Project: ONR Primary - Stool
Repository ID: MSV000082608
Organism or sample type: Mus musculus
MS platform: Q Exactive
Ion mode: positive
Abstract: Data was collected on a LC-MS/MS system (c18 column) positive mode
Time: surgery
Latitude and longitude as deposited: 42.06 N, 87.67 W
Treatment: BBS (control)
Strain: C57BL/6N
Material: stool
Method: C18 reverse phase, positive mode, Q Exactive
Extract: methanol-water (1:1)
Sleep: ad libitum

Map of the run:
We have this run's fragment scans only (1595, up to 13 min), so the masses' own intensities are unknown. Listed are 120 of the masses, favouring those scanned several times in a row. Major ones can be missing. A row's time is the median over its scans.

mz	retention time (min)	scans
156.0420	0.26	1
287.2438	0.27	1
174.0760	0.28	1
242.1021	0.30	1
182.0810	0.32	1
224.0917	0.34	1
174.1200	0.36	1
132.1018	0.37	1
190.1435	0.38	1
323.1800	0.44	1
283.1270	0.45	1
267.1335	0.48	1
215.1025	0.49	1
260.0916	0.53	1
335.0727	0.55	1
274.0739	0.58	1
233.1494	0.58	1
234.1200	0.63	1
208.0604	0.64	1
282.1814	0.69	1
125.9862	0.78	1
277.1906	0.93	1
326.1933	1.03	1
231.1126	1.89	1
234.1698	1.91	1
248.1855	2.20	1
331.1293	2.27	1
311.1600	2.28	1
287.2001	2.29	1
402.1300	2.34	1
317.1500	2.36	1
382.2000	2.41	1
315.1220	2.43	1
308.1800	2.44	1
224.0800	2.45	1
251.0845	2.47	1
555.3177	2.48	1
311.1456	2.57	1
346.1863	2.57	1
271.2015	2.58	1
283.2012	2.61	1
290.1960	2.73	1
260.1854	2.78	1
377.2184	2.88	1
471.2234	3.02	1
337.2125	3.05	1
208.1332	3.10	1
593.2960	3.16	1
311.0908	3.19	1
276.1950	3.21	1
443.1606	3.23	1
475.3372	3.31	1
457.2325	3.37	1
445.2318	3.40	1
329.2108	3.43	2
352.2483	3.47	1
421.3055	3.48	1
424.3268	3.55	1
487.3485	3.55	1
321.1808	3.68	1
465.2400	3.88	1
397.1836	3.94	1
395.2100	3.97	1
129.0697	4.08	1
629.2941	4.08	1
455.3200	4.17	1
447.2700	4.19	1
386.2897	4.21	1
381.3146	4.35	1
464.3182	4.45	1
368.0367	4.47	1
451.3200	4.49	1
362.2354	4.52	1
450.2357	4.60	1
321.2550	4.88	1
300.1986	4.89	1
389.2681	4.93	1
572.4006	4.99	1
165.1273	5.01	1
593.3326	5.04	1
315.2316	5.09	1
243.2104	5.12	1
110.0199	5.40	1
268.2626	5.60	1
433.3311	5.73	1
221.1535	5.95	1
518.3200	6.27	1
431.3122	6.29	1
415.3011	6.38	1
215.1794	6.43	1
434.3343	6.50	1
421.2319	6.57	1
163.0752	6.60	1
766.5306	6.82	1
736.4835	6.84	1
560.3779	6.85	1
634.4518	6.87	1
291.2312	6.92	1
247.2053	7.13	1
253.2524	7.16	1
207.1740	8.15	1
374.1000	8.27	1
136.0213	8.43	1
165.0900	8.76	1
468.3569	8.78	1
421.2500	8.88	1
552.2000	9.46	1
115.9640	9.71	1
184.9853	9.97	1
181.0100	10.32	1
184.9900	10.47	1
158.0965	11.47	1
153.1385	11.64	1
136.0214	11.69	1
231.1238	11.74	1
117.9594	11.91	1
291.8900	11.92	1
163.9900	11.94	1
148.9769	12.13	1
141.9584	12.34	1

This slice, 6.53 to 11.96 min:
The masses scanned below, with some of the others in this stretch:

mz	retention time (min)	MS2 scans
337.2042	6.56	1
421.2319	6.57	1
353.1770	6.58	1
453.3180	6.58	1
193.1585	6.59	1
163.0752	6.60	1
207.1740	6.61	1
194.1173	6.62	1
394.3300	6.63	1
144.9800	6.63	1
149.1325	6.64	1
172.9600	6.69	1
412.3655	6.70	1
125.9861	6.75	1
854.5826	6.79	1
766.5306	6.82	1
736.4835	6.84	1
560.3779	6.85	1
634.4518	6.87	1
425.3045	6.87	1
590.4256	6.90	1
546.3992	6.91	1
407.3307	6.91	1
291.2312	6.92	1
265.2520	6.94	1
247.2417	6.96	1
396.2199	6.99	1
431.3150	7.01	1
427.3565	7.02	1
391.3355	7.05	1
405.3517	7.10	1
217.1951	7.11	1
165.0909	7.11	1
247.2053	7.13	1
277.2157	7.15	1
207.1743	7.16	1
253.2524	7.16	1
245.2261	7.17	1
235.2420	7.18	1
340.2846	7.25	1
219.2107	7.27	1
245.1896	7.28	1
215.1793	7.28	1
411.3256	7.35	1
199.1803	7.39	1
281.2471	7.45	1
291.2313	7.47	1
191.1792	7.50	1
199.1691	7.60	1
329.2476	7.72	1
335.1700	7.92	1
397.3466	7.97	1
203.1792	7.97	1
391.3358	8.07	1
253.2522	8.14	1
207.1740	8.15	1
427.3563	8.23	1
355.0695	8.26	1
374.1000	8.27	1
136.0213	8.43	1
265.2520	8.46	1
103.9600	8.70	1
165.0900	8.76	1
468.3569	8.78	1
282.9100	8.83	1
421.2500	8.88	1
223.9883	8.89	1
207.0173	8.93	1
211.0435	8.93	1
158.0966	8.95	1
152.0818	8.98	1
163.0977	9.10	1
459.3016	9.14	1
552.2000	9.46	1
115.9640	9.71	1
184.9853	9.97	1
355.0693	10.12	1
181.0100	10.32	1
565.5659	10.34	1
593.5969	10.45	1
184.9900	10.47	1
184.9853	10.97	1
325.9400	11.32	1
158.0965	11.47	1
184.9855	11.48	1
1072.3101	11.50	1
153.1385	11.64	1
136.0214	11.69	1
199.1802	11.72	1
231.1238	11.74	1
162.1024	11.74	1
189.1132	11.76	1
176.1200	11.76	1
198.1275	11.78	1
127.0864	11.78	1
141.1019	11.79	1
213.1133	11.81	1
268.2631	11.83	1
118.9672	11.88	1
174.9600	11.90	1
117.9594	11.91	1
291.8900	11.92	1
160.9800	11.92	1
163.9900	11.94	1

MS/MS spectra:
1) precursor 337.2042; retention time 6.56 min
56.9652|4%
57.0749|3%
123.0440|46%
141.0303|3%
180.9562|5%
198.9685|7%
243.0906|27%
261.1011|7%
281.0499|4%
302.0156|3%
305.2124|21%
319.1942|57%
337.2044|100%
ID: Mass differences fit H2O to 319.1942. By mass alone: 123.0440 C7H7O2+.

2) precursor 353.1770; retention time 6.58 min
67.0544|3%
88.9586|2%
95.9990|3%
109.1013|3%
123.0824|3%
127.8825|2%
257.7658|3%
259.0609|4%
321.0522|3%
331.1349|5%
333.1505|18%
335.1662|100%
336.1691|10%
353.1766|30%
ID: Ion formula C20H22FN4O+; adduct and structure open. A better scan would help confirm this. Confidence 0.91.
Peak formulas, by exact mass:
  m/z 353.1766 C20H22FN4O+ (precursor)
  m/z 335.1662 C20H20FN4+ (H2O lost)

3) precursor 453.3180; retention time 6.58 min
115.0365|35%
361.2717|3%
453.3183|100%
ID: C24H46NaO6+; most likely C24H46O6 as [M+Na]+. No structure assigned. Confidence 0.99.
Peak formulas, by exact mass:
  m/z 453.3183 C24H46NaO6+ (precursor)
  m/z 361.2717 C21H38NaO3+ (C3H8O3 lost)
  m/z 115.0365 C3H8NaO3+

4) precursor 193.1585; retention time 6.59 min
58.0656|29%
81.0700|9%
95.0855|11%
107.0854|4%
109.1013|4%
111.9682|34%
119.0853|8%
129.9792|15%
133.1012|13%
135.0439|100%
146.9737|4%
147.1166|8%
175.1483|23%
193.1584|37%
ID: C13H21O+; most likely C13H20O as [M+H]+. No structure assigned. Some main peaks are unassigned, so the spectrum may be mixed.

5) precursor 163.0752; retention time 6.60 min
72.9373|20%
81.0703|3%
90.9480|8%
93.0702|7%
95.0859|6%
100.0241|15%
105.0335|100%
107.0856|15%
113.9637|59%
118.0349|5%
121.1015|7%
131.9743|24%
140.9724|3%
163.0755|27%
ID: Ion formula C10H11O2+; adduct and structure open.

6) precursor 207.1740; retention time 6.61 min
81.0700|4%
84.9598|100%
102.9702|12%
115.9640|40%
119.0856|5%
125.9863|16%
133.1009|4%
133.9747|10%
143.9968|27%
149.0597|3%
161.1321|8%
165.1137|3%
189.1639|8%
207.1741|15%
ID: Ion formula C14H23O+; adduct and structure open. Some main peaks are unassigned, so the spectrum may be mixed.

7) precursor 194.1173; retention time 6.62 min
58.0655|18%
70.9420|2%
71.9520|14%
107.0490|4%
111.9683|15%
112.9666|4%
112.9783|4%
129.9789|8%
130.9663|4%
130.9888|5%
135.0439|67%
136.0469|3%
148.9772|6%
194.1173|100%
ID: Tentatively (4-carboxyphenyl)methyl-trimethylazanium, C[N+](C)(C)Cc1ccc(C(=O)O)cc1 (C11H16NO2, [M]+). Confidence 0.52.
Candidates for C11H16NO2 [M]+, with the chance of each:
  0.52 (4-carboxyphenyl)methyl-trimethylazanium, C[N+](C)(C)Cc1ccc(C(=O)O)cc1
  0.48 not listed
Peak formulas, by exact mass:
  m/z 194.1173 C11H16NO2+ (precursor)
  m/z 135.0439 C8H7O2+ (C3H9N lost)
  m/z 107.0490 C7H7O+ (C4H9NO lost)
  m/z 58.0655 C3H8N+

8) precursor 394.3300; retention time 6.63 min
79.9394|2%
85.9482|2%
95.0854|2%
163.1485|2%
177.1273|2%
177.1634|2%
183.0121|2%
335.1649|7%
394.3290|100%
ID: By mass alone: 163.1485 C12H19+, 95.0854 C7H11+.

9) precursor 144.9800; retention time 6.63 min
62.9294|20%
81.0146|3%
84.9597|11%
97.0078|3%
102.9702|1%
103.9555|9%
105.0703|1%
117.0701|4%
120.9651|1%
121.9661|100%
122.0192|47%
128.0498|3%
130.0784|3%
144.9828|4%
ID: Likely inorganic or metal-containing ion. Confidence 0.80.

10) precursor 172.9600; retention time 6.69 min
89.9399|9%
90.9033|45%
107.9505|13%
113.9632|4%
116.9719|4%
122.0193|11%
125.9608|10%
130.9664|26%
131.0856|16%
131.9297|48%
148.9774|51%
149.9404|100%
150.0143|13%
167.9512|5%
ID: Likely inorganic or metal-containing ion. Confidence 0.80.

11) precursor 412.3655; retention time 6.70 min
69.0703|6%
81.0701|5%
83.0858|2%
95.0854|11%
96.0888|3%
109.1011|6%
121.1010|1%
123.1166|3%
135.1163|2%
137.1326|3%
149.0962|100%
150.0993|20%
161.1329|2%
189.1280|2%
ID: Tentative composition C29H47O+. What was isolated is the M+1 isotope of that ion. Confidence 0.75.

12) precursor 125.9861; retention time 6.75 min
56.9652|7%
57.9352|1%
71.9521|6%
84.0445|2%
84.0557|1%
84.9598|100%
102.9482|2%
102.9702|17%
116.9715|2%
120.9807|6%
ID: Reads as calcium adduct ion (CaC3H4NO2+). Confidence 0.65.

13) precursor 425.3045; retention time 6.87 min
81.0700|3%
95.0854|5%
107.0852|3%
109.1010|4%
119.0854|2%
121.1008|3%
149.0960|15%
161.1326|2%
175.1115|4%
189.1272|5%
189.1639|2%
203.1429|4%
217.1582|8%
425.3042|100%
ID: Ion formula C28H41O3+; adduct and structure open. Confidence 0.99.
Peak formulas, by exact mass:
  m/z 425.3042 C28H41O3+ (precursor)
  m/z 217.1582 C15H21O+
  m/z 203.1429 C14H19O+
  m/z 189.1639 C14H21+
  m/z 189.1272 C13H17O+
  m/z 175.1115 C12H15O+
  m/z 161.1326 C12H17+
  m/z 149.0960 C10H13O+
  m/z 121.1008 C9H13+
  m/z 119.0854 C9H11+
  m/z 109.1010 C8H13+
  m/z 107.0852 C8H11+
  m/z 95.0854 C7H11+
  m/z 81.0700 C6H9+

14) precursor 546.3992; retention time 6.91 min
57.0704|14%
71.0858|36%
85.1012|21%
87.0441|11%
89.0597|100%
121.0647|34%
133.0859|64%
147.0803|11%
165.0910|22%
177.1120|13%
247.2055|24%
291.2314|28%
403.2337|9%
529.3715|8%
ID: Ion formula C29H56NO8+; adduct and structure open. Confidence 1.00. Class: Benzene and substituted derivatives.
Peak formulas, by exact mass:
  m/z 529.3715 C29H53O8+ (NH3 lost)
  m/z 403.2337 C20H35O8+
  m/z 291.2314 C19H31O2+
  m/z 247.2055 C17H27O+
  m/z 165.0910 C10H13O2+
  m/z 147.0803 C10H11O+
  m/z 121.0647 C8H9O+
  m/z 87.0441 C4H7O2+
  m/z 85.1012 C6H13+
  m/z 71.0858 C5H11+
  m/z 57.0704 C4H9+

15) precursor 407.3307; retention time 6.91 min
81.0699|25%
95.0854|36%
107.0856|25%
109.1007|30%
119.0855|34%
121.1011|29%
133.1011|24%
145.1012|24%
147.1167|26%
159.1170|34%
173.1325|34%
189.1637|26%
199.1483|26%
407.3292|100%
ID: Ion formula C29H43O+; adduct and structure open. Confidence 0.99.
Peak formulas, by exact mass:
  m/z 407.3292 C29H43O+ (precursor)
  m/z 199.1483 C15H19+
  m/z 189.1637 C14H21+
  m/z 173.1325 C13H17+
  m/z 159.1170 C12H15+
  m/z 147.1167 C11H15+
  m/z 145.1012 C11H13+
  m/z 133.1011 C10H13+
  m/z 121.1011 C9H13+
  m/z 119.0855 C9H11+
  m/z 109.1007 C8H13+
  m/z 107.0856 C8H11+
  m/z 95.0854 C7H11+
  m/z 81.0699 C6H9+

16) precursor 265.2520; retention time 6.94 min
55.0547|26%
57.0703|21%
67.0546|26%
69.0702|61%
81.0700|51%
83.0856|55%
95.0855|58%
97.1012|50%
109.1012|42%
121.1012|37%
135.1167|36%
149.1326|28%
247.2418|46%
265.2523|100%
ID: Ion formula C18H33O+; adduct and structure open. Confidence 1.00.
Peak formulas, by exact mass:
  m/z 265.2523 C18H33O+ (precursor)
  m/z 247.2418 C18H31+ (H2O lost)
  m/z 149.1326 C11H17+
  m/z 135.1167 C10H15+
  m/z 121.1012 C9H13+
  m/z 109.1012 C8H13+
  m/z 97.1012 C7H13+
  m/z 95.0855 C7H11+
  m/z 83.0856 C6H11+
  m/z 81.0700 C6H9+
  m/z 69.0702 C5H9+
  m/z 67.0546 C5H7+
  m/z 57.0703 C4H9+
  m/z 55.0547 C4H7+

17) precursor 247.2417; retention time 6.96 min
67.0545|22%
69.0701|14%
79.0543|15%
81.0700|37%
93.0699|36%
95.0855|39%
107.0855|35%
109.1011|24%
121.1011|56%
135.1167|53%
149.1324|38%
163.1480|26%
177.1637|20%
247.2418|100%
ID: Ion formula C18H31+; adduct and structure open. Confidence 1.00.
Peak formulas, by exact mass:
  m/z 247.2418 C18H31+ (precursor)
  m/z 177.1637 C13H21+ (C5H10 lost)
  m/z 163.1480 C12H19+ (C6H12 lost)
  m/z 149.1324 C11H17+ (C7H14 lost)
  m/z 135.1167 C10H15+
  m/z 121.1011 C9H13+
  m/z 109.1011 C8H13+
  m/z 107.0855 C8H11+
  m/z 95.0855 C7H11+
  m/z 93.0699 C7H9+
  m/z 81.0700 C6H9+
  m/z 79.0543 C6H7+
  m/z 69.0701 C5H9+
  m/z 67.0545 C5H7+

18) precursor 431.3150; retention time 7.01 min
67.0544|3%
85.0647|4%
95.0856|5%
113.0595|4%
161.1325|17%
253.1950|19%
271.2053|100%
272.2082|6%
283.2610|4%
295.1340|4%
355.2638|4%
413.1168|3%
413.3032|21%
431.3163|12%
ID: Ion formula C27H43O4+; adduct and structure open. Confidence 1.00.
Peak formulas, by exact mass:
  m/z 431.3163 C27H43O4+ (precursor)
  m/z 413.3032 C27H41O3+ (H2O lost)
  m/z 271.2053 C19H27O+
  m/z 253.1950 C19H25+
  m/z 161.1325 C12H17+
  m/z 113.0595 C6H9O2+
  m/z 95.0856 C7H11+
  m/z 85.0647 C5H9O+

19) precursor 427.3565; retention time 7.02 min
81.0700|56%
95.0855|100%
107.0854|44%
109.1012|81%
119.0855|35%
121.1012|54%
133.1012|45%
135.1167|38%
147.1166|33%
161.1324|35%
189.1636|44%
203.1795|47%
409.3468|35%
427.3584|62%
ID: Ion formula C29H47O2+; adduct and structure open. Confidence 0.97.
Peak formulas, by exact mass:
  m/z 427.3584 C29H47O2+ (precursor)
  m/z 409.3468 C29H45O+ (H2O lost)
  m/z 203.1795 C15H23+
  m/z 189.1636 C14H21+
  m/z 161.1324 C12H17+
  m/z 147.1166 C11H15+
  m/z 135.1167 C10H15+
  m/z 133.1012 C10H13+
  m/z 121.1012 C9H13+
  m/z 119.0855 C9H11+
  m/z 109.1012 C8H13+
  m/z 107.0854 C8H11+
  m/z 95.0855 C7H11+
  m/z 81.0700 C6H9+

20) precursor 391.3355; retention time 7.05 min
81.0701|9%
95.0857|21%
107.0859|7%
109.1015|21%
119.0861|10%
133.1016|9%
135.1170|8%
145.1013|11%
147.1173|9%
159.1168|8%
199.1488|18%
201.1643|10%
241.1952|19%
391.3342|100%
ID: Ion formula C29H43+; adduct and structure open. This ion alone may not settle the call. Confidence 0.95.
Peak formulas, by exact mass:
  m/z 391.3342 C29H43+ (precursor)
  m/z 241.1952 C18H25+
  m/z 201.1643 C15H21+
  m/z 199.1488 C15H19+
  m/z 159.1168 C12H15+
  m/z 147.1173 C11H15+
  m/z 145.1013 C11H13+
  m/z 135.1170 C10H15+
  m/z 133.1016 C10H13+
  m/z 119.0861 C9H11+
  m/z 109.1015 C8H13+
  m/z 107.0859 C8H11+
  m/z 95.0857 C7H11+
  m/z 81.0701 C6H9+

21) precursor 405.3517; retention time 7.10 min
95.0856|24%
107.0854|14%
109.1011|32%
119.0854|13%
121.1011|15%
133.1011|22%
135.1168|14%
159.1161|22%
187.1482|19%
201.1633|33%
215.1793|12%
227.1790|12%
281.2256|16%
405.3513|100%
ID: Ion formula C30H45+; adduct and structure open. Confidence 0.98.
Peak formulas, by exact mass:
  m/z 405.3513 C30H45+ (precursor)
  m/z 281.2256 C21H29+
  m/z 227.1790 C17H23+
  m/z 215.1793 C16H23+
  m/z 201.1633 C15H21+
  m/z 187.1482 C14H19+
  m/z 159.1161 C12H15+
  m/z 135.1168 C10H15+
  m/z 133.1011 C10H13+
  m/z 121.1011 C9H13+
  m/z 119.0854 C9H11+
  m/z 109.1011 C8H13+
  m/z 107.0854 C8H11+
  m/z 95.0856 C7H11+

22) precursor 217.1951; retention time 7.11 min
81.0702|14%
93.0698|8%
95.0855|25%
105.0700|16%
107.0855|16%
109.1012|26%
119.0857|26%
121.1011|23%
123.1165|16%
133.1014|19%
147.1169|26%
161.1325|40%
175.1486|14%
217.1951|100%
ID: Ion formula C16H25+; adduct and structure open. Confidence 1.00.
Peak formulas, by exact mass:
  m/z 217.1951 C16H25+ (precursor)
  m/z 175.1486 C13H19+ (C3H6 lost)
  m/z 161.1325 C12H17+ (C4H8 lost)
  m/z 147.1169 C11H15+ (C5H10 lost)
  m/z 133.1014 C10H13+ (C6H12 lost)
  m/z 123.1165 C9H15+ (C7H10 lost)
  m/z 121.1011 C9H13+ (C7H12 lost)
  m/z 119.0857 C9H11+ (C7H14 lost)
  m/z 109.1012 C8H13+
  m/z 107.0855 C8H11+
  m/z 105.0700 C8H9+
  m/z 95.0855 C7H11+
  m/z 93.0698 C7H9+
  m/z 81.0702 C6H9+

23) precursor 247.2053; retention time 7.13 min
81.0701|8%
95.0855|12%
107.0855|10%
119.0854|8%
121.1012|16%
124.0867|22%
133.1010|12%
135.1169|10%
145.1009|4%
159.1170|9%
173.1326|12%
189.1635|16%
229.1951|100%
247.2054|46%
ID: Ion formula C17H27O+; adduct and structure open. Confidence 1.00.
Candidates for C17H26O [M+H]+, with the chance of each:
  0.13 CC(=O)CC1(C)C2CC3(CC=C2C)C(C)CCC13
  0.03 CCC=CCC=CCC=CCC=CCCC(C)=O (in silico)
  0.84 not listed
Peak formulas, by exact mass:
  m/z 247.2054 C17H27O+ (precursor)
  m/z 229.1951 C17H25+ (H2O lost)
  m/z 189.1635 C14H21+ (C3H6O lost)
  m/z 173.1326 C13H17+ (C4H10O lost)
  m/z 159.1170 C12H15+ (C5H12O lost)
  m/z 145.1009 C11H13+
  m/z 135.1169 C10H15+
  m/z 133.1010 C10H13+
  m/z 121.1012 C9H13+
  m/z 119.0854 C9H11+
  m/z 107.0855 C8H11+
  m/z 95.0855 C7H11+
  m/z 81.0701 C6H9+

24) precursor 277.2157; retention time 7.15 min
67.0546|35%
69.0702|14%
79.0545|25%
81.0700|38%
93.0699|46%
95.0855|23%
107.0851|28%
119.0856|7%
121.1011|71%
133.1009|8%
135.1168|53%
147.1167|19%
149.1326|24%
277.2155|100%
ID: Ion formula C18H29O2+; adduct and structure open. Confidence 1.00.
Peak formulas, by exact mass:
  m/z 277.2155 C18H29O2+ (precursor)
  m/z 149.1326 C11H17+
  m/z 147.1167 C11H15+
  m/z 135.1168 C10H15+
  m/z 133.1009 C10H13+
  m/z 121.1011 C9H13+
  m/z 119.0856 C9H11+
  m/z 107.0851 C8H11+
  m/z 95.0855 C7H11+
  m/z 93.0699 C7H9+
  m/z 81.0700 C6H9+
  m/z 79.0545 C6H7+
  m/z 69.0702 C5H9+
  m/z 67.0546 C5H7+

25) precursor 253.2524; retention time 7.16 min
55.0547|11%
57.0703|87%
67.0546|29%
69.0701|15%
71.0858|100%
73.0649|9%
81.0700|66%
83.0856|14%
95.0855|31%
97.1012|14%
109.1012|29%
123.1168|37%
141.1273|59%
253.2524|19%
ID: Ion formula C17H33O+; adduct and structure open. Confidence 1.00.
Peak formulas, by exact mass:
  m/z 253.2524 C17H33O+ (precursor)
  m/z 141.1273 C9H17O+
  m/z 123.1168 C9H15+
  m/z 109.1012 C8H13+
  m/z 97.1012 C7H13+
  m/z 95.0855 C7H11+
  m/z 83.0856 C6H11+
  m/z 81.0700 C6H9+
  m/z 73.0649 C4H9O+
  m/z 71.0858 C5H11+
  m/z 69.0701 C5H9+
  m/z 67.0546 C5H7+
  m/z 57.0703 C4H9+
  m/z 55.0547 C4H7+

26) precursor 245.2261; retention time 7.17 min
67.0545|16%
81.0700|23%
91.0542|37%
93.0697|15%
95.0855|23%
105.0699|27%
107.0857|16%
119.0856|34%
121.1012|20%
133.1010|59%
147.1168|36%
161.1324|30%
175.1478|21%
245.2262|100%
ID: Ion formula C18H29+; adduct and structure open. Confidence 1.00.
Peak formulas, by exact mass:
  m/z 245.2262 C18H29+ (precursor)
  m/z 175.1478 C13H19+ (C5H10 lost)
  m/z 161.1324 C12H17+ (C6H12 lost)
  m/z 147.1168 C11H15+ (C7H14 lost)
  m/z 133.1010 C10H13+
  m/z 121.1012 C9H13+
  m/z 119.0856 C9H11+
  m/z 107.0857 C8H11+
  m/z 105.0699 C8H9+
  m/z 95.0855 C7H11+
  m/z 93.0697 C7H9+
  m/z 91.0542 C7H7+
  m/z 81.0700 C6H9+
  m/z 67.0545 C5H7+

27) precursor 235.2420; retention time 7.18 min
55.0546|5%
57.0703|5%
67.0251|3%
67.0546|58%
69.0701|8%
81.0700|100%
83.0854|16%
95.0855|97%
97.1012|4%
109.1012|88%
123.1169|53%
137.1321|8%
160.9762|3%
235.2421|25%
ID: Ion formula C17H31+; adduct and structure open. Confidence 1.00.
Candidates, with the chance of each:
  0.09 heptadeca-8,10-dien-7-ol, CCCCCCC=CC=CC(O)CCCCCC as [M+H-H2O]+
  0.09 heptadeca-9,11-dien-8-ol, CCCCCC=CC=CC(O)CCCCCCC as [M+H-H2O]+
  0.09 heptadeca-7,9-dien-6-ol, CCCCCCCC=CC=CC(O)CCCCC as [M+H-H2O]+
  0.08 3Z,6Z,9Z-Heptadecatriene, CCC=CCC=CCC=CCCCCCCC as [M+H]+
  0.65 not listed
Peak formulas, by exact mass:
  m/z 235.2421 C17H31+ (precursor)
  m/z 137.1321 C10H17+ (C7H14 lost)
  m/z 123.1169 C9H15+
  m/z 109.1012 C8H13+
  m/z 97.1012 C7H13+
  m/z 95.0855 C7H11+
  m/z 83.0854 C6H11+
  m/z 81.0700 C6H9+
  m/z 69.0701 C5H9+
  m/z 67.0546 C5H7+
  m/z 57.0703 C4H9+
  m/z 55.0546 C4H7+

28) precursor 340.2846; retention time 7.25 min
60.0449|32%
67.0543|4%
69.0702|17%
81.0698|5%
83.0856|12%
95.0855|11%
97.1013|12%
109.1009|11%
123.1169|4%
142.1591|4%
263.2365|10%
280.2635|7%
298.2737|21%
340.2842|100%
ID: Ion formula C20H38NO3+; adduct and structure open. Confidence 1.00.
Peak formulas, by exact mass:
  m/z 340.2842 C20H38NO3+ (precursor)
  m/z 298.2737 C18H36NO2+ (C2H2O lost)
  m/z 280.2635 C18H34NO+ (C2H4O2 lost)
  m/z 263.2365 C18H31O+ (C2H7NO2 lost)
  m/z 142.1591 C9H20N+
  m/z 123.1169 C9H15+
  m/z 109.1009 C8H13+
  m/z 97.1013 C7H13+
  m/z 95.0855 C7H11+
  m/z 83.0856 C6H11+
  m/z 81.0698 C6H9+
  m/z 69.0702 C5H9+
  m/z 67.0543 C5H7+
  m/z 60.0449 C2H6NO+

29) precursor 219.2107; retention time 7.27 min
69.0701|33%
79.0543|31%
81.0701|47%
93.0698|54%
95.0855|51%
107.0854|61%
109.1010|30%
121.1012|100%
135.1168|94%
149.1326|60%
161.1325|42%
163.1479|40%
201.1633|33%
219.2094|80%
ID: Ion formula C16H27+; adduct and structure open. Confidence 1.00.
Peak formulas, by exact mass:
  m/z 219.2094 C16H27+ (precursor)
  m/z 163.1479 C12H19+ (C4H8 lost)
  m/z 161.1325 C12H17+ (C4H10 lost)
  m/z 149.1326 C11H17+ (C5H10 lost)
  m/z 135.1168 C10H15+ (C6H12 lost)
  m/z 121.1012 C9H13+ (C7H14 lost)
  m/z 109.1010 C8H13+
  m/z 107.0854 C8H11+
  m/z 95.0855 C7H11+
  m/z 93.0698 C7H9+
  m/z 81.0701 C6H9+
  m/z 79.0543 C6H7+
  m/z 69.0701 C5H9+

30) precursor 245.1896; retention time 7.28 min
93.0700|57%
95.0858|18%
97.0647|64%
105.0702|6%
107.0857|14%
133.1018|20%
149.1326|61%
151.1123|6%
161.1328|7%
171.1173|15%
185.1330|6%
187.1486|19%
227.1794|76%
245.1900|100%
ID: Ion formula C17H25O+; adduct and structure open. Confidence 1.00.
Peak formulas, by exact mass:
  m/z 245.1900 C17H25O+ (precursor)
  m/z 227.1794 C17H23+ (H2O lost)
  m/z 187.1486 C14H19+ (C3H6O lost)
  m/z 185.1330 C14H17+ (C3H8O lost)
  m/z 171.1173 C13H15+ (C4H10O lost)
  m/z 161.1328 C12H17+ (C5H8O lost)
  m/z 151.1123 C10H15O+ (C7H10 lost)
  m/z 149.1326 C11H17+ (C6H8O lost)
  m/z 133.1018 C10H13+
  m/z 107.0857 C8H11+
  m/z 105.0702 C8H9+
  m/z 97.0647 C6H9O+
  m/z 95.0858 C7H11+
  m/z 93.0700 C7H9+

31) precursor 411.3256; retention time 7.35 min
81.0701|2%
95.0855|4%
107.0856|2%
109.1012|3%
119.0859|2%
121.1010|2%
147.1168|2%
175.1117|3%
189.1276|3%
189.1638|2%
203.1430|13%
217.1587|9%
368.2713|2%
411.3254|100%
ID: Ion formula C28H43O2+; adduct and structure open. Confidence 0.99.
Peak formulas, by exact mass:
  m/z 411.3254 C28H43O2+ (precursor)
  m/z 368.2713 C25H36O2+•
  m/z 217.1587 C15H21O+
  m/z 203.1430 C14H19O+
  m/z 189.1638 C14H21+
  m/z 189.1276 C13H17O+
  m/z 175.1117 C12H15O+
  m/z 147.1168 C11H15+
  m/z 121.1010 C9H13+
  m/z 119.0859 C9H11+
  m/z 109.1012 C8H13+
  m/z 107.0856 C8H11+
  m/z 95.0855 C7H11+
  m/z 81.0701 C6H9+

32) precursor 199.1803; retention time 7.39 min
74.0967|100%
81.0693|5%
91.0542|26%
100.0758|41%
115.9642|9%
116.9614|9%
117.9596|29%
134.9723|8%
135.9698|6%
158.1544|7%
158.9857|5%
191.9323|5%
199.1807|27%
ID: C11H23N2O+; most likely C11H22N2O as [M+H]+. No structure assigned. Confidence 0.94. Class: Organic carbonic acids and derivatives.
Candidates for C11H22N2O [M+H]+, with the chance of each:
  0.38 3-cyclohexyl-1,1-diethylurea, CCN(CC)C(=O)NC1CCCCC1
  0.62 not listed
Peak formulas, by exact mass:
  m/z 199.1807 C11H23N2O+ (precursor)
  m/z 158.1544 C9H20NO+ (C2H3N lost)
  m/z 100.0758 C5H10NO+ (C6H13N lost)
  m/z 91.0542 C7H7+
  m/z 81.0693 C6H9+
  m/z 74.0967 C4H12N+

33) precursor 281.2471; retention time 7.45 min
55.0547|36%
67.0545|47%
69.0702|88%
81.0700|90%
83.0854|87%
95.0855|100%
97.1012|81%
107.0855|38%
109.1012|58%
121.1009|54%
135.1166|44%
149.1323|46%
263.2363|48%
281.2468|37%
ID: Ion formula C18H33O2+; adduct and structure open. Confidence 1.00.
Peak formulas, by exact mass:
  m/z 281.2468 C18H33O2+ (precursor)
  m/z 263.2363 C18H31O+ (H2O lost)
  m/z 149.1323 C11H17+
  m/z 135.1166 C10H15+
  m/z 121.1009 C9H13+
  m/z 109.1012 C8H13+
  m/z 107.0855 C8H11+
  m/z 97.1012 C7H13+
  m/z 95.0855 C7H11+
  m/z 83.0854 C6H11+
  m/z 81.0700 C6H9+
  m/z 69.0702 C5H9+
  m/z 67.0545 C5H7+
  m/z 55.0547 C4H7+

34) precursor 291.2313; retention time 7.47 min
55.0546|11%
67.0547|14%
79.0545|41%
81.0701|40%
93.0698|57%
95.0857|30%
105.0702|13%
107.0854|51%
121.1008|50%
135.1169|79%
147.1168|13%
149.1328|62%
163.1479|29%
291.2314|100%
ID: Ion formula C19H31O2+; adduct and structure open. Confidence 1.00. Class: Fatty Acyls.
Peak formulas, by exact mass:
  m/z 291.2314 C19H31O2+ (precursor)
  m/z 163.1479 C12H19+
  m/z 149.1328 C11H17+
  m/z 147.1168 C11H15+
  m/z 135.1169 C10H15+
  m/z 121.1008 C9H13+
  m/z 107.0854 C8H11+
  m/z 105.0702 C8H9+
  m/z 95.0857 C7H11+
  m/z 93.0698 C7H9+
  m/z 81.0701 C6H9+
  m/z 79.0545 C6H7+
  m/z 67.0547 C5H7+
  m/z 55.0546 C4H7+

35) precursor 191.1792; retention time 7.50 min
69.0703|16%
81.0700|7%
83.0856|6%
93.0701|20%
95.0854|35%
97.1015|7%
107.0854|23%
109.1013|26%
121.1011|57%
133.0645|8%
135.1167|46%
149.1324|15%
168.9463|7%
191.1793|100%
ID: Ion formula C14H23+; adduct and structure open. Confidence 1.00.
Peak formulas, by exact mass:
  m/z 191.1793 C14H23+ (precursor)
  m/z 149.1324 C11H17+ (C3H6 lost)
  m/z 135.1167 C10H15+ (C4H8 lost)
  m/z 121.1011 C9H13+ (C5H10 lost)
  m/z 109.1013 C8H13+ (C6H10 lost)
  m/z 107.0854 C8H11+ (C6H12 lost)
  m/z 97.1015 C7H13+ (C7H10 lost)
  m/z 95.0854 C7H11+ (C7H12 lost)
  m/z 93.0701 C7H9+ (C7H14 lost)
  m/z 83.0856 C6H11+
  m/z 81.0700 C6H9+
  m/z 69.0703 C5H9+

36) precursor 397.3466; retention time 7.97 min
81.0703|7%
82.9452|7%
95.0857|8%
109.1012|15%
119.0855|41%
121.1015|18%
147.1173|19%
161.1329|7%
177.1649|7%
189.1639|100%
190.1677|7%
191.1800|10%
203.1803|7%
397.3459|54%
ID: Tentative composition C28H45O+. Confidence 0.59.
Peak formulas, by exact mass:
  m/z 397.3459 C28H45O+ (precursor)
  m/z 203.1803 C15H23+
  m/z 191.1800 C14H23+
  m/z 189.1639 C14H21+
  m/z 161.1329 C12H17+
  m/z 147.1173 C11H15+
  m/z 121.1015 C9H13+
  m/z 119.0855 C9H11+
  m/z 109.1012 C8H13+
  m/z 95.0857 C7H11+
  m/z 81.0703 C6H9+

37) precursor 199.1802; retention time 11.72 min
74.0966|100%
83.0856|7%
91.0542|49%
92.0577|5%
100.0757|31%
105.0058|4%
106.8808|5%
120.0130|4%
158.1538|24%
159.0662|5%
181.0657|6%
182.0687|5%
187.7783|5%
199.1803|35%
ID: C11H23N2O+; most likely C11H22N2O as [M+H]+. No structure assigned. Confidence 0.87.
Candidates for C11H22N2O [M+H]+, with the chance of each:
  0.10 3-cyclohexyl-1,1-diethylurea, CCN(CC)C(=O)NC1CCCCC1
  0.90 not listed
Peak formulas, by exact mass:
  m/z 199.1803 C11H23N2O+ (precursor)
  m/z 158.1538 C9H20NO+ (C2H3N lost)
  m/z 100.0757 C5H10NO+ (C6H13N lost)
  m/z 91.0542 C7H7+
  m/z 83.0856 C6H11+
  m/z 74.0966 C4H12N+

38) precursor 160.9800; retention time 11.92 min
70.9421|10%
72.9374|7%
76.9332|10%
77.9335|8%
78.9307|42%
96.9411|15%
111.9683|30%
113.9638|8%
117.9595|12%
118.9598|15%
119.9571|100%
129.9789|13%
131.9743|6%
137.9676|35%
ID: Likely inorganic or metal-containing ion. Confidence 0.80.

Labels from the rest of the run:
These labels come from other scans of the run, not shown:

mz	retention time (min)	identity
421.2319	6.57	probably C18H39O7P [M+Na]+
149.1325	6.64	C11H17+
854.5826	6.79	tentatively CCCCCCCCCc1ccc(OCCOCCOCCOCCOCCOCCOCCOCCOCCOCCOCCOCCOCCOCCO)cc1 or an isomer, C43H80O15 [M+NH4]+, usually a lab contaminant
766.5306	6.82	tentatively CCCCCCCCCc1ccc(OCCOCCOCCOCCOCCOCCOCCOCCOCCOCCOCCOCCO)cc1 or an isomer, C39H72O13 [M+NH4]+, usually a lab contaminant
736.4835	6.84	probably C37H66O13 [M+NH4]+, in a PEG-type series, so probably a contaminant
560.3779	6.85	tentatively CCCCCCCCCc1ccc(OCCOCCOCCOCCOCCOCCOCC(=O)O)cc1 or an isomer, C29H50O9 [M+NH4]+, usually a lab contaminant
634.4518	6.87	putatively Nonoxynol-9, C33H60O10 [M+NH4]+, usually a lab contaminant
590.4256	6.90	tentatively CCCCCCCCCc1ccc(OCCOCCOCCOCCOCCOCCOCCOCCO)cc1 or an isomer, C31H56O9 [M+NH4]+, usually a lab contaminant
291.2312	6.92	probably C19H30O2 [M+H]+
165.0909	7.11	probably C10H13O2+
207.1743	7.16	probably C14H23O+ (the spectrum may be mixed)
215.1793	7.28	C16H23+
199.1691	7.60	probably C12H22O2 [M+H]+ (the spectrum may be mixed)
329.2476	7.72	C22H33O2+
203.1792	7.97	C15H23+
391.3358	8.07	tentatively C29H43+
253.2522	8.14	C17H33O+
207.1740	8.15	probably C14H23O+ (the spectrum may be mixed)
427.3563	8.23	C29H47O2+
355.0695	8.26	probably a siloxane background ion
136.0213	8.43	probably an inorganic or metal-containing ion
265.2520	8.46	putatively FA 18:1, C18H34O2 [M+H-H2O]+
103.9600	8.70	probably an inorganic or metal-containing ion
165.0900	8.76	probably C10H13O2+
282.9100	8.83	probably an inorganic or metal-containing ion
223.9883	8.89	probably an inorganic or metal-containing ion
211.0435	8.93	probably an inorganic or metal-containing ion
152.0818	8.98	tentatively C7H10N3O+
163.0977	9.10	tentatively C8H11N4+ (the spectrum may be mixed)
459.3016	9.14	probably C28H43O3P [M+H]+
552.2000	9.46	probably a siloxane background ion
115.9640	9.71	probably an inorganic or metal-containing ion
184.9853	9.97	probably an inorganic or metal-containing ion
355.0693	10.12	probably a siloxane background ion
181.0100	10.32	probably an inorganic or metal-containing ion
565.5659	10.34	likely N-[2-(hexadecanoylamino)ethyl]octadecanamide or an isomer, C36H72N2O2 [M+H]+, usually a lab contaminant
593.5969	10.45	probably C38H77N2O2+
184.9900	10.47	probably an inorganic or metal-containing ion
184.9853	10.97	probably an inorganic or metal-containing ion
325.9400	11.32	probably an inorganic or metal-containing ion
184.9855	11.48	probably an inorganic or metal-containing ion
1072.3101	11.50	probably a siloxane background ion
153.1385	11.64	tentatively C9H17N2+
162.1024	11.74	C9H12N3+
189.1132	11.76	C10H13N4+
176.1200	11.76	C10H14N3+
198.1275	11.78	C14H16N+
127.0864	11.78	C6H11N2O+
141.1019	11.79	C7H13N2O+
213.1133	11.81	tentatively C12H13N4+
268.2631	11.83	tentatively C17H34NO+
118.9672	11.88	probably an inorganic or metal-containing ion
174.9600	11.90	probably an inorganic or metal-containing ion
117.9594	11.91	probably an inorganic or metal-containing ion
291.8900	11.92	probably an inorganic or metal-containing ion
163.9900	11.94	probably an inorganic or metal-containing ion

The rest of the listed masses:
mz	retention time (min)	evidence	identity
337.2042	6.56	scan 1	unlabelled
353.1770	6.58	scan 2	probably C20H22FN4O+
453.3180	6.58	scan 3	probably C24H46O6 [M+Na]+
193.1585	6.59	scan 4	probably C13H20O [M+H]+ (the spectrum may be mixed)
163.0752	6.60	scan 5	probably C10H11O2+
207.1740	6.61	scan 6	probably C14H23O+ (the spectrum may be mixed)
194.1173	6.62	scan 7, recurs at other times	tentatively (4-carboxyphenyl)methyl-trimethylazanium, C11H16NO2 [M]+, usually a lab contaminant (perhaps background, or a peak's tail)
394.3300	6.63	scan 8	unlabelled
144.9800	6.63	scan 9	probably an inorganic or metal-containing ion
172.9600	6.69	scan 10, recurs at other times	probably an inorganic or metal-containing ion (perhaps background, or a peak's tail)
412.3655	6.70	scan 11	perhaps an isotope peak of C29H47O+
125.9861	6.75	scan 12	probably a calcium adduct ion
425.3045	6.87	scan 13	C28H41O3+
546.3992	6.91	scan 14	C29H56NO8+, in a PEG-type series, so probably a contaminant
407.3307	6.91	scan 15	C29H43O+
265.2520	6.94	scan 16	C18H33O+
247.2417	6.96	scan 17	C18H31+
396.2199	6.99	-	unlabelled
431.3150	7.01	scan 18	C27H43O4+
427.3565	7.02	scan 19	C29H47O2+
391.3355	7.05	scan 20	probably C29H43+
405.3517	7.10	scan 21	C30H45+
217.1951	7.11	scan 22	C16H25+
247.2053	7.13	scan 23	C17H27O+
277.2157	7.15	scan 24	C18H29O2+
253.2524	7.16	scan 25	C17H33O+
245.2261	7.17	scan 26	C18H29+
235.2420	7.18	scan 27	C17H31+
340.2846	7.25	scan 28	C20H38NO3+
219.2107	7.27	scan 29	C16H27+
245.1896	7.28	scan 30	C17H25O+
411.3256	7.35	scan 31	C28H43O2+
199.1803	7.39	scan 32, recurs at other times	probably C11H22N2O [M+H]+ (perhaps background, or a peak's tail)
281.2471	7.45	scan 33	C18H33O2+
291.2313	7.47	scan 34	C19H31O2+
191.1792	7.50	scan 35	C14H23+
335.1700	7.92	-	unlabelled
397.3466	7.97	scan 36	tentatively C28H45O+
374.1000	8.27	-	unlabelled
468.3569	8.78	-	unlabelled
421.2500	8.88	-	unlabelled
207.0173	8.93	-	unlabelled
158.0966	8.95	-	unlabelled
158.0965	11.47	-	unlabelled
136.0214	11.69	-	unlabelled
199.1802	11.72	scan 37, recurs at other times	probably C11H22N2O [M+H]+ (perhaps background, or a peak's tail)
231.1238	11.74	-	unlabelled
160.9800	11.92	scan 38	probably an inorganic or metal-containing ion